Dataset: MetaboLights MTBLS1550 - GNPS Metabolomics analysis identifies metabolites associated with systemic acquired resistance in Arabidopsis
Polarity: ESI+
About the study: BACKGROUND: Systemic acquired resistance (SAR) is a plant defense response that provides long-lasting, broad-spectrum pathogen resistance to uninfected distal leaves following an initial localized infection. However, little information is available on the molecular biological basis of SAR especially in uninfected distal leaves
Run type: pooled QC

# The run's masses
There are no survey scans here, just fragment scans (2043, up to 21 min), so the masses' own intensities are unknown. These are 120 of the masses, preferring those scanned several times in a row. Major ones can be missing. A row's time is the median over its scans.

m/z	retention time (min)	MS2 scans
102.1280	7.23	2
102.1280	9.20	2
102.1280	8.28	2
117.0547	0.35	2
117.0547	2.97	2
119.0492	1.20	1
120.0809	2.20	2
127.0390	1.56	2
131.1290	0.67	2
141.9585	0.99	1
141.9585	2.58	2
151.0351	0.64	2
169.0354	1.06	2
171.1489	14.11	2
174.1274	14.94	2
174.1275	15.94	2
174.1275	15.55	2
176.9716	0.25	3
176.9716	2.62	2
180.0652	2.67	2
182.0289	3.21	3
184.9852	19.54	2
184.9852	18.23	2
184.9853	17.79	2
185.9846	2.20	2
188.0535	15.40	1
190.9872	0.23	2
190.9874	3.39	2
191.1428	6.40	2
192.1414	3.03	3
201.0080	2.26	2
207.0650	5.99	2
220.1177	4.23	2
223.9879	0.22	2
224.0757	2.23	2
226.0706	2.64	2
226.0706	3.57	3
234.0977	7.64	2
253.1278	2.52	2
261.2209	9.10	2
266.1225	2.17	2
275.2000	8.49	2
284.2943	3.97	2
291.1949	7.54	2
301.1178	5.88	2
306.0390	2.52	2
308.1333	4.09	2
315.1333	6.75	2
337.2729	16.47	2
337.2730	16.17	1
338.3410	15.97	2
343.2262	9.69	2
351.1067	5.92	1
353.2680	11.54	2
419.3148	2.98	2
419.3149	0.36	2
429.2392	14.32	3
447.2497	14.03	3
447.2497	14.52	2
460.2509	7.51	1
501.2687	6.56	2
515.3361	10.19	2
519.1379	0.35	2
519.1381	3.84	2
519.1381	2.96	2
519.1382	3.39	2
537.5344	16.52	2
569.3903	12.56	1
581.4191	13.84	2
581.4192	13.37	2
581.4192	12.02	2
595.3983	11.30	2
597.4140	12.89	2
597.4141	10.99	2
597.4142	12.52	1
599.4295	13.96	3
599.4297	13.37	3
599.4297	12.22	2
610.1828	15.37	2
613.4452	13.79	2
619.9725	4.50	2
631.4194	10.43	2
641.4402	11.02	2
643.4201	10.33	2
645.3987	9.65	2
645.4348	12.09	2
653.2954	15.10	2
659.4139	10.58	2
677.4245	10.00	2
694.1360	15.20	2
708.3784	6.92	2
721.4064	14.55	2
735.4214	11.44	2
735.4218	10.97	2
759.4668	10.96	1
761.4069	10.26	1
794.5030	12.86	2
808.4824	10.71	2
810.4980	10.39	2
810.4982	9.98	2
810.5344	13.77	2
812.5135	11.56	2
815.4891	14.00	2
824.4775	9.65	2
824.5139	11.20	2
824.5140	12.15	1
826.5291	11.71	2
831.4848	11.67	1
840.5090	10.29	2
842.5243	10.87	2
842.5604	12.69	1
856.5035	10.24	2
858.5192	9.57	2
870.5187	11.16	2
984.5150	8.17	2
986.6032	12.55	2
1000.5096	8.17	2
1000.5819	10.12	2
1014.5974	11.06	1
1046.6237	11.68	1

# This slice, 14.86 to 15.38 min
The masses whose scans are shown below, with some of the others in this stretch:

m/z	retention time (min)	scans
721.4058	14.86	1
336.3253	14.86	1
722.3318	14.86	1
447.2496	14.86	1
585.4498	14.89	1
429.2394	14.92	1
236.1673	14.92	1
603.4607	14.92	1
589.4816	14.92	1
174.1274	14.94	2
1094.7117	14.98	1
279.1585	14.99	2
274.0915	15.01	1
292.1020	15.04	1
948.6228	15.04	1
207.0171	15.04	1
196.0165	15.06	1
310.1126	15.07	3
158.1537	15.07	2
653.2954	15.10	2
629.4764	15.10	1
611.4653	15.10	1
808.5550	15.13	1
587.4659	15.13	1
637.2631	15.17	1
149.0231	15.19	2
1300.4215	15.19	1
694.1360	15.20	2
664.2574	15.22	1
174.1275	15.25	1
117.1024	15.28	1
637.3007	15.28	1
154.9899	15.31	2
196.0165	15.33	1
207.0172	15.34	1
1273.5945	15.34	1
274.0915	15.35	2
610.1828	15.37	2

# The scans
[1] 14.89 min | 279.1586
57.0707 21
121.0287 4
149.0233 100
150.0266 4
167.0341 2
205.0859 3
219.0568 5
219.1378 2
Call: C16H23O4+; most likely C16H22O4 as [M+H]+. No structure assigned. Estimated probability 1.00. Likely class: Benzene and substituted derivatives.
Peak assignments:
57.0707 = C4H9+
149.0233 = C8H5O3+ (C8H18O lost)

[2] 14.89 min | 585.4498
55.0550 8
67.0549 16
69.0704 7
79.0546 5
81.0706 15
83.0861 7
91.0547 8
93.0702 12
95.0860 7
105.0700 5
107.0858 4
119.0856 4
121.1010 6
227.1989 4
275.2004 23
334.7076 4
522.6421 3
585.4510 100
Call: Ion formula C37H61O5+; adduct and structure open. Estimated probability 0.93.
Peak assignments:
55.0550 = C4H7+
67.0549 = C5H7+
69.0704 = C5H9+
79.0546 = C6H7+
81.0706 = C6H9+
83.0861 = C6H11+
91.0547 = C7H7+
93.0702 = C7H9+
95.0860 = C7H11+
105.0700 = C8H9+
107.0858 = C8H11+
119.0856 = C9H11+
121.1010 = C9H13+
275.2004 = C18H27O2+
585.4510 = precursor

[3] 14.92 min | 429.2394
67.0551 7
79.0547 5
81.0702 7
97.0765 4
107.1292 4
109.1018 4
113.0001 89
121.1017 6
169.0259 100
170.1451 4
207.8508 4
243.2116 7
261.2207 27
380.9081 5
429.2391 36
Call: Ion formula C22H38O6P+; adduct and structure open. Another ion of the same compound would help confirm this. Estimated probability 0.90.
Peak assignments:
67.0551 = C5H7+
79.0547 = C6H7+
81.0702 = C6H9+
113.0001 = CH6O4P+
121.1017 = C9H13+
169.0259 = C4H10O5P+
243.2116 = C18H27+ (C4H11O6P lost)
429.2391 = precursor

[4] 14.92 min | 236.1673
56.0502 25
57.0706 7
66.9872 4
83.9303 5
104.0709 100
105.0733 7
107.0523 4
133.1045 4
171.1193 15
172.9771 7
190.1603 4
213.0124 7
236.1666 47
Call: Fragments with one fitting formula: 104.0709 C4H10NO2+. Ranked ion formulas (unconfirmed): C11H26NO2S+, score 0.47.

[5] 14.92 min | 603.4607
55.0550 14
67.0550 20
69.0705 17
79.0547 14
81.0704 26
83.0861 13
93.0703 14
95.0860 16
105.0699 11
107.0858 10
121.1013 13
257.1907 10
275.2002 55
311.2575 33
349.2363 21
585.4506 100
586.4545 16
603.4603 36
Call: Ion formula probably C37H63O6+. Estimated probability 0.69.
Peak assignments:
55.0550 = C4H7+
67.0550 = C5H7+
69.0705 = C5H9+
79.0547 = C6H7+
81.0704 = C6H9+
83.0861 = C6H11+
93.0703 = C7H9+
95.0860 = C7H11+
105.0699 = C8H9+
107.0858 = C8H11+
121.1013 = C9H13+
257.1907 = C18H25O+
275.2002 = C18H27O2+
585.4506 = C37H61O5+ (H2O lost)
603.4603 = precursor

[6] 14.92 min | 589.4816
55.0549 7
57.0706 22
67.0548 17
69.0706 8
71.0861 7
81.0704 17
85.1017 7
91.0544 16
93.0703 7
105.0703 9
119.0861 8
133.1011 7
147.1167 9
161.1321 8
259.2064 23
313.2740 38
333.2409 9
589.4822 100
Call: C37H65O5+; most likely C37H64O5 as [M+H]+. No structure assigned. Estimated probability 0.84.
Peak assignments:
55.0549 = C4H7+
57.0706 = C4H9+
67.0548 = C5H7+
69.0706 = C5H9+
71.0861 = C5H11+
81.0704 = C6H9+
85.1017 = C6H13+
91.0544 = C7H7+
93.0703 = C7H9+
105.0703 = C8H9+
119.0861 = C9H11+
133.1011 = C10H13+
147.1167 = C11H15+
161.1321 = C12H17+
259.2064 = C18H27O+
313.2740 = C19H37O3+
589.4822 = precursor

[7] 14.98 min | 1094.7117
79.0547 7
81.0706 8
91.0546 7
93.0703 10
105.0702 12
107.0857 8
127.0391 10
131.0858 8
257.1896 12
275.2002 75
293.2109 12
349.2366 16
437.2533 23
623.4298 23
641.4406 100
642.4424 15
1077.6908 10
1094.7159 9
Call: Losses from the precursor: NH3 to 1077.6908. Fragments with one fitting formula: 131.0858 C10H11+, 127.0391 C6H7O3+, 107.0857 C8H11+, 105.0702 C8H9+, 93.0703 C7H9+, 91.0546 C7H7+, 79.0547 C6H7+.

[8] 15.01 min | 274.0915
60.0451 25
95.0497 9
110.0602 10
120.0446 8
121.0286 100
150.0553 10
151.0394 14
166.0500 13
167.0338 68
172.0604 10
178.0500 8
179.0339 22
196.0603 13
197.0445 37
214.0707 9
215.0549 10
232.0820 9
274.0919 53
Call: Ion formula C11H16NO7+; adduct and structure open. Estimated probability 1.00.
Peak assignments:
60.0451 = C2H6NO+
95.0497 = C6H7O+ (C5H9NO6 lost)
110.0602 = C6H8NO+ (C5H8O6 lost)
120.0446 = C7H6NO+ (C4H10O6 lost)
121.0286 = C7H5O2+ (C4H11NO5 lost)
150.0553 = C8H8NO2+ (C3H8O5 lost)
151.0394 = C8H7O3+ (C3H9NO4 lost)
166.0500 = C8H8NO3+ (C3H8O4 lost)
167.0338 = C8H7O4+ (C3H9NO3 lost)
172.0604 = C7H10NO4+ (C4H6O3 lost)
178.0500 = C9H8NO3+
179.0339 = C9H7O4+
196.0603 = C9H10NO4+ (C2H6O3 lost)
197.0445 = C9H9O5+ (C2H7NO2 lost)
214.0707 = C9H12NO5+ (C2H4O2 lost)
215.0549 = C9H11O6+ (C2H5NO lost)
232.0820 = C9H14NO6+ (C2H2O lost)
274.0919 = precursor

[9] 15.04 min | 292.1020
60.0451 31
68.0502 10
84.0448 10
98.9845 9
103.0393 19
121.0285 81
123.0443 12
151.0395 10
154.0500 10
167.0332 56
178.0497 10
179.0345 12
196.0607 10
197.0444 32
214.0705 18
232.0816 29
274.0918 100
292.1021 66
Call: Ion formula C11H18NO8+; adduct and structure open. Estimated probability 1.00. Likely class: Organooxygen compounds.
Peak assignments:
60.0451 = C2H6NO+
68.0502 = C4H6N+
84.0448 = C4H6NO+
103.0393 = C4H7O3+ (C7H11NO5 lost)
121.0285 = C7H5O2+
123.0443 = C7H7O2+ (C4H11NO6 lost)
151.0395 = C8H7O3+
154.0500 = C7H8NO3+ (C4H10O5 lost)
167.0332 = C8H7O4+
178.0497 = C9H8NO3+
179.0345 = C9H7O4+
196.0607 = C9H10NO4+
197.0444 = C9H9O5+
214.0705 = C9H12NO5+ (C2H6O3 lost)
232.0816 = C9H14NO6+ (C2H4O2 lost)
274.0918 = C11H16NO7+ (H2O lost)
292.1021 = precursor

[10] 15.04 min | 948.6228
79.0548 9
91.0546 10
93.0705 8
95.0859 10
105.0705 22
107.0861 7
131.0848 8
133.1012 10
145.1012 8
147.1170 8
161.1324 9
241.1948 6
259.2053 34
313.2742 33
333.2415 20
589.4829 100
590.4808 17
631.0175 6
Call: Fragments with one fitting formula: 161.1324 C12H17+, 147.1170 C11H15+, 145.1012 C11H13+, 133.1012 C10H13+, 107.0861 C8H11+, 105.0705 C8H9+, 95.0859 C7H11+, 93.0705 C7H9+, 91.0546 C7H7+, 79.0548 C6H7+.

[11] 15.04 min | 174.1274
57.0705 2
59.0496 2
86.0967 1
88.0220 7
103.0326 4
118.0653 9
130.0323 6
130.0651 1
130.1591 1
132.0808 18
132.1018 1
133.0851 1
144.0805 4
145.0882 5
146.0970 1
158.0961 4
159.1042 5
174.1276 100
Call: C12H16N+; most likely C12H15N as [M+H]+. No structure assigned. Estimated probability 0.70.
Peak assignments:
57.0705 = C4H9+ (C8H7N lost)
86.0967 = C5H12N+ (C7H4 lost)
118.0653 = C8H8N+ (C4H8 lost)
130.0651 = C9H8N+ (C3H8 lost)
132.0808 = C9H10N+ (C3H6 lost)
144.0805 = C10H10N+ (C2H6 lost)
145.0882 = C10H11N+•
146.0970 = C10H12N+ (C2H4 lost)
158.0961 = C11H12N+ (CH4 lost)
159.1042 = C11H13N+•
174.1276 = precursor

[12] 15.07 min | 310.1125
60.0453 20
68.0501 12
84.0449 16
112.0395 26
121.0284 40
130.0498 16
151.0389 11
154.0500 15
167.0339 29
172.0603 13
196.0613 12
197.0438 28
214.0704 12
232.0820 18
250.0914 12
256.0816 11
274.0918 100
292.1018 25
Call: C11H20NO9+; most likely C11H19NO9 as [M+H]+. No structure assigned. Estimated probability 0.96.
Peak assignments:
60.0453 = C2H6NO+
68.0501 = C4H6N+
84.0449 = C4H6NO+
112.0395 = C5H6NO2+ (C6H14O7 lost)
121.0284 = C7H5O2+
130.0498 = C5H8NO3+ (C6H12O6 lost)
151.0389 = C8H7O3+
154.0500 = C7H8NO3+
167.0339 = C8H7O4+
172.0603 = C7H10NO4+ (C4H10O5 lost)
196.0613 = C9H10NO4+
232.0820 = C9H14NO6+ (C2H6O3 lost)
256.0816 = C11H14NO6+ (3 H2O lost)
274.0918 = C11H16NO7+ (2 H2O lost)

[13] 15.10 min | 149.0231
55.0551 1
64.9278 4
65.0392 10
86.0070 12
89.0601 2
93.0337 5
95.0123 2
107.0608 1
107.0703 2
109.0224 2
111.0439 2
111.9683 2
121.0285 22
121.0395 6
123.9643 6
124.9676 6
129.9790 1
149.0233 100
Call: Ion formula C8H5O3+; adduct and structure open. Possibly formed in the source. Estimated probability 0.99.
Peak assignments:
65.0392 = C5H5+ (C3O3 lost)
93.0337 = C6H5O+ (C2O2 lost)
95.0123 = C5H3O2+ (C3H2O lost)
121.0285 = C7H5O2+ (CO lost)
149.0233 = precursor

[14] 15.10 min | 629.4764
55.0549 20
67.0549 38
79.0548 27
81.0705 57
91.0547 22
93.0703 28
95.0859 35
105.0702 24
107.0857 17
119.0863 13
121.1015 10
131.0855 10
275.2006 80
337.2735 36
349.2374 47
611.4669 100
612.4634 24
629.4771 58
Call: Ion formula probably C39H65O6+. Estimated probability 0.77.
Peak assignments:
55.0549 = C4H7+
67.0549 = C5H7+
79.0548 = C6H7+
81.0705 = C6H9+
91.0547 = C7H7+
93.0703 = C7H9+
95.0859 = C7H11+
105.0702 = C8H9+
107.0857 = C8H11+
119.0863 = C9H11+
121.1015 = C9H13+
131.0855 = C10H11+
275.2006 = C18H27O2+
337.2735 = C21H37O3+
349.2374 = C21H33O4+
611.4669 = C39H63O5+ (H2O lost)
629.4771 = precursor

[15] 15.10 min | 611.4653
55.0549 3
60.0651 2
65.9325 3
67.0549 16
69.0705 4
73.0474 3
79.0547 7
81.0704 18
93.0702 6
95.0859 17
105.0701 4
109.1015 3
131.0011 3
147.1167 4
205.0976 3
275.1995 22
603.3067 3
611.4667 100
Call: Ion formula probably C39H63O5+. This scan alone may not settle the call. Estimated probability 0.80.
Peak assignments:
55.0549 = C4H7+
67.0549 = C5H7+
69.0705 = C5H9+
79.0547 = C6H7+
81.0704 = C6H9+
93.0702 = C7H9+
95.0859 = C7H11+
105.0701 = C8H9+
109.1015 = C8H13+
147.1167 = C11H15+
611.4667 = precursor

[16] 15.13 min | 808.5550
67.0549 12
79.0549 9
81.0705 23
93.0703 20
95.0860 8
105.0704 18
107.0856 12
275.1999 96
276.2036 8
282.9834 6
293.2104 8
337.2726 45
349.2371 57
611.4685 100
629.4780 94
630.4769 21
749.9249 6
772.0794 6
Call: Fragments with one fitting formula: 107.0856 C8H11+, 105.0704 C8H9+, 95.0860 C7H11+, 93.0703 C7H9+, 81.0705 C6H9+, 79.0549 C6H7+, 67.0549 C5H7+.

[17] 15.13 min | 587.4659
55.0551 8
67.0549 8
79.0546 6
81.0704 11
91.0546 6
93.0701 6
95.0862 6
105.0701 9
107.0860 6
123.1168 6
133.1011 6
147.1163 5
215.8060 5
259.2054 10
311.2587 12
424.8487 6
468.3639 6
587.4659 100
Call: Ion formula probably C37H63O5+. Estimated probability 0.87.
Peak assignments:
55.0551 = C4H7+
67.0549 = C5H7+
79.0546 = C6H7+
81.0704 = C6H9+
91.0546 = C7H7+
93.0701 = C7H9+
95.0862 = C7H11+
105.0701 = C8H9+
107.0860 = C8H11+
123.1168 = C9H15+
133.1011 = C10H13+
147.1163 = C11H15+
259.2054 = C18H27O+
311.2587 = C19H35O3+
587.4659 = precursor

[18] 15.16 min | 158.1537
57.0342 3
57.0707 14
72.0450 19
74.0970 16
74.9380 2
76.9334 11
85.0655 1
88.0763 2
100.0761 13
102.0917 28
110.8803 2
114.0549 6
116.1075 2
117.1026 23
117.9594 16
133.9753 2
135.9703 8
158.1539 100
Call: C9H20NO+; most likely C9H19NO as [M+H]+. No structure assigned. Estimated probability 0.98.
Structure candidates for C9H19NO [M+H]+, most likely first:
isovaleryl diethylamide, CCN(CC)C(=O)CC(C)C, p=0.09
N,N-diethylpentanamide, CCCCC(=O)N(CC)CC, p=0.04
N-(2-methylpropyl)pentanamide, CCCCC(=O)NCC(C)C, p=0.03
other, p=0.84
Peak assignments:
57.0342 = C3H5O+ (C6H15N lost)
57.0707 = C4H9+ (C5H11NO lost)
72.0450 = C3H6NO+ (C6H14 lost)
74.0970 = C4H12N+ (C5H8O lost)
85.0655 = C5H9O+ (C4H11N lost)
88.0763 = C4H10NO+ (C5H10 lost)
100.0761 = C5H10NO+ (C4H10 lost)
102.0917 = C5H12NO+ (C4H8 lost)
116.1075 = C6H14NO+ (C3H6 lost)
158.1539 = precursor

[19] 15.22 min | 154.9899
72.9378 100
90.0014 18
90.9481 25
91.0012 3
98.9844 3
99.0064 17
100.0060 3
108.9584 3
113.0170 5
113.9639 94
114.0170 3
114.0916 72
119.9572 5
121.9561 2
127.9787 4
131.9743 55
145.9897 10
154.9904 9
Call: Probably not a sample metabolite as such: iron adduct ion, FeC4H7N2O+. Estimated probability 0.91.

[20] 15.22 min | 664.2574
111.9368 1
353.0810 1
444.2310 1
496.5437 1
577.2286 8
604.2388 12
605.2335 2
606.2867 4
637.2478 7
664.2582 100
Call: Losses from the precursor: HCN to 637.2478, C2H4O2 to 604.2388.

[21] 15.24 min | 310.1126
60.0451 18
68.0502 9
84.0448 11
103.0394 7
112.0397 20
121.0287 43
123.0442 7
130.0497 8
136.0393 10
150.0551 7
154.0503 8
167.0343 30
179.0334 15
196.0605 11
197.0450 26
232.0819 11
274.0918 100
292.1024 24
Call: C11H19NO9, seen as [M+H]+. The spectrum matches N-acetylneuraminate, C1(NC(C)=O)C(O)CC(O)(C(=O)O)OC1C(O)C(O)CO (MSI level 2). Could also be Aceneuramic acid (CC(=O)NC(C(O)CC(=O)C(=O)O)C(O)C(O)C(O)CO).
Peak assignments:
60.0451 = C2H6NO+
68.0502 = C4H6N+
84.0448 = C4H6NO+
103.0394 = C4H7O3+
112.0397 = C5H6NO2+ (C6H14O7 lost)
121.0287 = C7H5O2+
123.0442 = C7H7O2+
130.0497 = C5H8NO3+ (C6H12O6 lost)
136.0393 = C7H6NO2+
150.0551 = C8H8NO2+
154.0503 = C7H8NO3+
167.0343 = C8H7O4+
179.0334 = C9H7O4+
196.0605 = C9H10NO4+
197.0450 = C9H9O5+
232.0819 = C9H14NO6+ (C2H6O3 lost)
274.0918 = C11H16NO7+ (2 H2O lost)
292.1024 = C11H18NO8+ (H2O lost)

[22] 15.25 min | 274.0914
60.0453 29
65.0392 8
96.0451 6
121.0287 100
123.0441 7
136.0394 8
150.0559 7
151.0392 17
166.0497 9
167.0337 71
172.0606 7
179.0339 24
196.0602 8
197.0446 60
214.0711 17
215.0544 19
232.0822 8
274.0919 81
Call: Ion formula C11H16NO7+; adduct and structure open. Estimated probability 1.00.
Peak assignments:
60.0453 = C2H6NO+
65.0392 = C5H5+
96.0451 = C5H6NO+ (C6H10O6 lost)
121.0287 = C7H5O2+ (C4H11NO5 lost)
123.0441 = C7H7O2+ (C4H9NO5 lost)
136.0394 = C7H6NO2+ (C4H10O5 lost)
150.0559 = C8H8NO2+ (C3H8O5 lost)
151.0392 = C8H7O3+ (C3H9NO4 lost)
166.0497 = C8H8NO3+ (C3H8O4 lost)
167.0337 = C8H7O4+ (C3H9NO3 lost)
172.0606 = C7H10NO4+ (C4H6O3 lost)
179.0339 = C9H7O4+
196.0602 = C9H10NO4+ (C2H6O3 lost)
197.0446 = C9H9O5+ (C2H7NO2 lost)
214.0711 = C9H12NO5+ (C2H4O2 lost)
215.0544 = C9H11O6+ (C2H5NO lost)
232.0822 = C9H14NO6+ (C2H2O lost)
274.0919 = precursor

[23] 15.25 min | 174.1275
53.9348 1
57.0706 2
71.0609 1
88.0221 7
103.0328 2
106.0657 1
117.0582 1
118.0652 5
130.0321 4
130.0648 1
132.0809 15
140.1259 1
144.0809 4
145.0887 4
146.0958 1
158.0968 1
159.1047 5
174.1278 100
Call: Ion formula C12H16N+; adduct and structure open. Estimated probability 1.00.
Peak assignments:
57.0706 = C4H9+ (C8H7N lost)
106.0657 = C7H8N+ (C5H8 lost)
118.0652 = C8H8N+ (C4H8 lost)
130.0648 = C9H8N+ (C3H8 lost)
132.0809 = C9H10N+ (C3H6 lost)
144.0809 = C10H10N+ (C2H6 lost)
145.0887 = C10H11N+•
146.0958 = C10H12N+ (C2H4 lost)
158.0968 = C11H12N+ (CH4 lost)
159.1047 = C11H13N+•
174.1278 = precursor

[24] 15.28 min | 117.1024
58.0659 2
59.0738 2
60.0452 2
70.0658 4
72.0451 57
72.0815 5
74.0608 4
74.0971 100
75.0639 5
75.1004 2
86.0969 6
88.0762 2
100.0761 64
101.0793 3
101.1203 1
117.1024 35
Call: [M+H]+ of C5H12N2O, probably 1,1-diethylurea, CCN(CC)C(N)=O. Estimated probability 0.74. Likely class: Organic carbonic acids and derivatives.
Structure candidates for C5H12N2O [M+H]+, most likely first:
1,1-diethylurea, CCN(CC)C(N)=O, p=0.74
other, p=0.26
Peak assignments:
72.0451 = C3H6NO+ (C2H7N lost)
72.0815 = C4H10N+ (CH3NO lost)
74.0971 = C4H12N+ (HNCO lost)
100.0761 = C5H10NO+ (NH3 lost)
117.1024 = precursor

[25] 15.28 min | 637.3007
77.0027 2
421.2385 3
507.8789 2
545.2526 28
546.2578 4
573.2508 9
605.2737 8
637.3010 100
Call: C37H41N4O6+; most likely C37H40N4O6 as [M+H]+. No structure assigned. Estimated probability 0.96.
Structure candidates for C37H40N4O6 [M+H]+, most likely first:
C=Cc1c(C)c2cc3[nH]c(cc4nc(c(CC(=O)OC)c5nc(cc1[nH]2)C(C)=C5C(=O)OC)C(CCC(=O)OC)C4C)c(C)c3C=C, p=0.33
C=Cc1cc2cc3[nH]c(cc4nc(cc5nc(cc1[nH]2)C(C)=C5CCC(=O)OC)C(CCC(=O)OC)=C4C)c(C)c3CCC(=O)OC, p=0.03
other, p=0.64
Peak assignments:
545.2526 = C31H35N3O6+•
573.2508 = C35H33N4O4+
637.3010 = precursor

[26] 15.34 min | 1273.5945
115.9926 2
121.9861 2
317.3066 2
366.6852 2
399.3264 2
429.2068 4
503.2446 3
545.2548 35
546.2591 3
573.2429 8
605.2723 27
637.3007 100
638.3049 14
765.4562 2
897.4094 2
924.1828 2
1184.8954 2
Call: Elutes with scan 25, and the two masses fit one molecule, C37H40N4O6, as [M+H]+ there and [2M+H]+ here. That would make the ion C74H81N8O12+.

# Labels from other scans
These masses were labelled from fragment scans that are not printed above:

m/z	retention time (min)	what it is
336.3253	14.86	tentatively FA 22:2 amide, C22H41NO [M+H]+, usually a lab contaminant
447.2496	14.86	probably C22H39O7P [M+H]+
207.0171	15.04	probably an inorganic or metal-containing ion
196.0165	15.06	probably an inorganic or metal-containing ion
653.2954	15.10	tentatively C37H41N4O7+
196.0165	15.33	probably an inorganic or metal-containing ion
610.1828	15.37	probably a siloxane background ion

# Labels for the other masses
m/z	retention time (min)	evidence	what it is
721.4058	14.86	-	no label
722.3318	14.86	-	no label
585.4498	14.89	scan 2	C37H61O5+
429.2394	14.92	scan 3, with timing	probably [M+H-H2O]+ of the molecule that gives 447.2496 (C22H39O7P)
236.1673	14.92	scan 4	no label
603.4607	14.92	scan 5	tentatively C37H63O6+
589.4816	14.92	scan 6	probably C37H64O5 [M+H]+
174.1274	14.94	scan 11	probably C12H15N [M+H]+
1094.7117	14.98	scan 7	no label
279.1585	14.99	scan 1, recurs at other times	probably C16H22O4 [M+H]+ (perhaps background, or a peak's tail)
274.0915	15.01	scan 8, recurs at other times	C11H16NO7+ (perhaps background, or a peak's tail)
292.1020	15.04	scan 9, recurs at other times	C11H18NO8+ (perhaps background, or a peak's tail)
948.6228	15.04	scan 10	no label
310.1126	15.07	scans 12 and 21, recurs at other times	putatively N-acetylneuraminate or an isomer, C11H19NO9 [M+H]+ (perhaps background, or a peak's tail)
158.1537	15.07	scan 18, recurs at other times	probably C9H19NO [M+H]+ (perhaps background, or a peak's tail)
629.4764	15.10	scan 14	tentatively C39H65O6+
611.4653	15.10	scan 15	tentatively C39H63O5+
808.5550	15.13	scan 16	no label
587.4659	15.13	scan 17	tentatively C37H63O5+
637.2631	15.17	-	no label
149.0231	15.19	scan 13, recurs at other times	C8H5O3+ (perhaps background, or a peak's tail)
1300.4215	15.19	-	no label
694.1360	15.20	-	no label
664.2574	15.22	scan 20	no label
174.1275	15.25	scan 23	C12H16N+
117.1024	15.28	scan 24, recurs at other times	likely 1,1-diethylurea, C5H12N2O [M+H]+, usually a lab contaminant (perhaps background, or a peak's tail)
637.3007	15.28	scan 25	probably C37H40N4O6 [M+H]+
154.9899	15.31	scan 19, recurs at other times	probably an iron adduct ion (perhaps background, or a peak's tail)
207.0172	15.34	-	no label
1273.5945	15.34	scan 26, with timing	probably [2M+H]+ of the molecule that gives 637.3007 (C37H40N4O6)
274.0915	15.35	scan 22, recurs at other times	C11H16NO7+ (perhaps background, or a peak's tail)

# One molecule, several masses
- At 14.86 min, 2 masses probably come from one molecule, C22H39O7P: 447.2496 [M+H]+ and 429.2394 [M+H-H2O]+.
- At 15.28 min, 2 masses probably come from one molecule, C37H40N4O6: 637.3007 [M+H]+ and 1273.5945 [2M+H]+.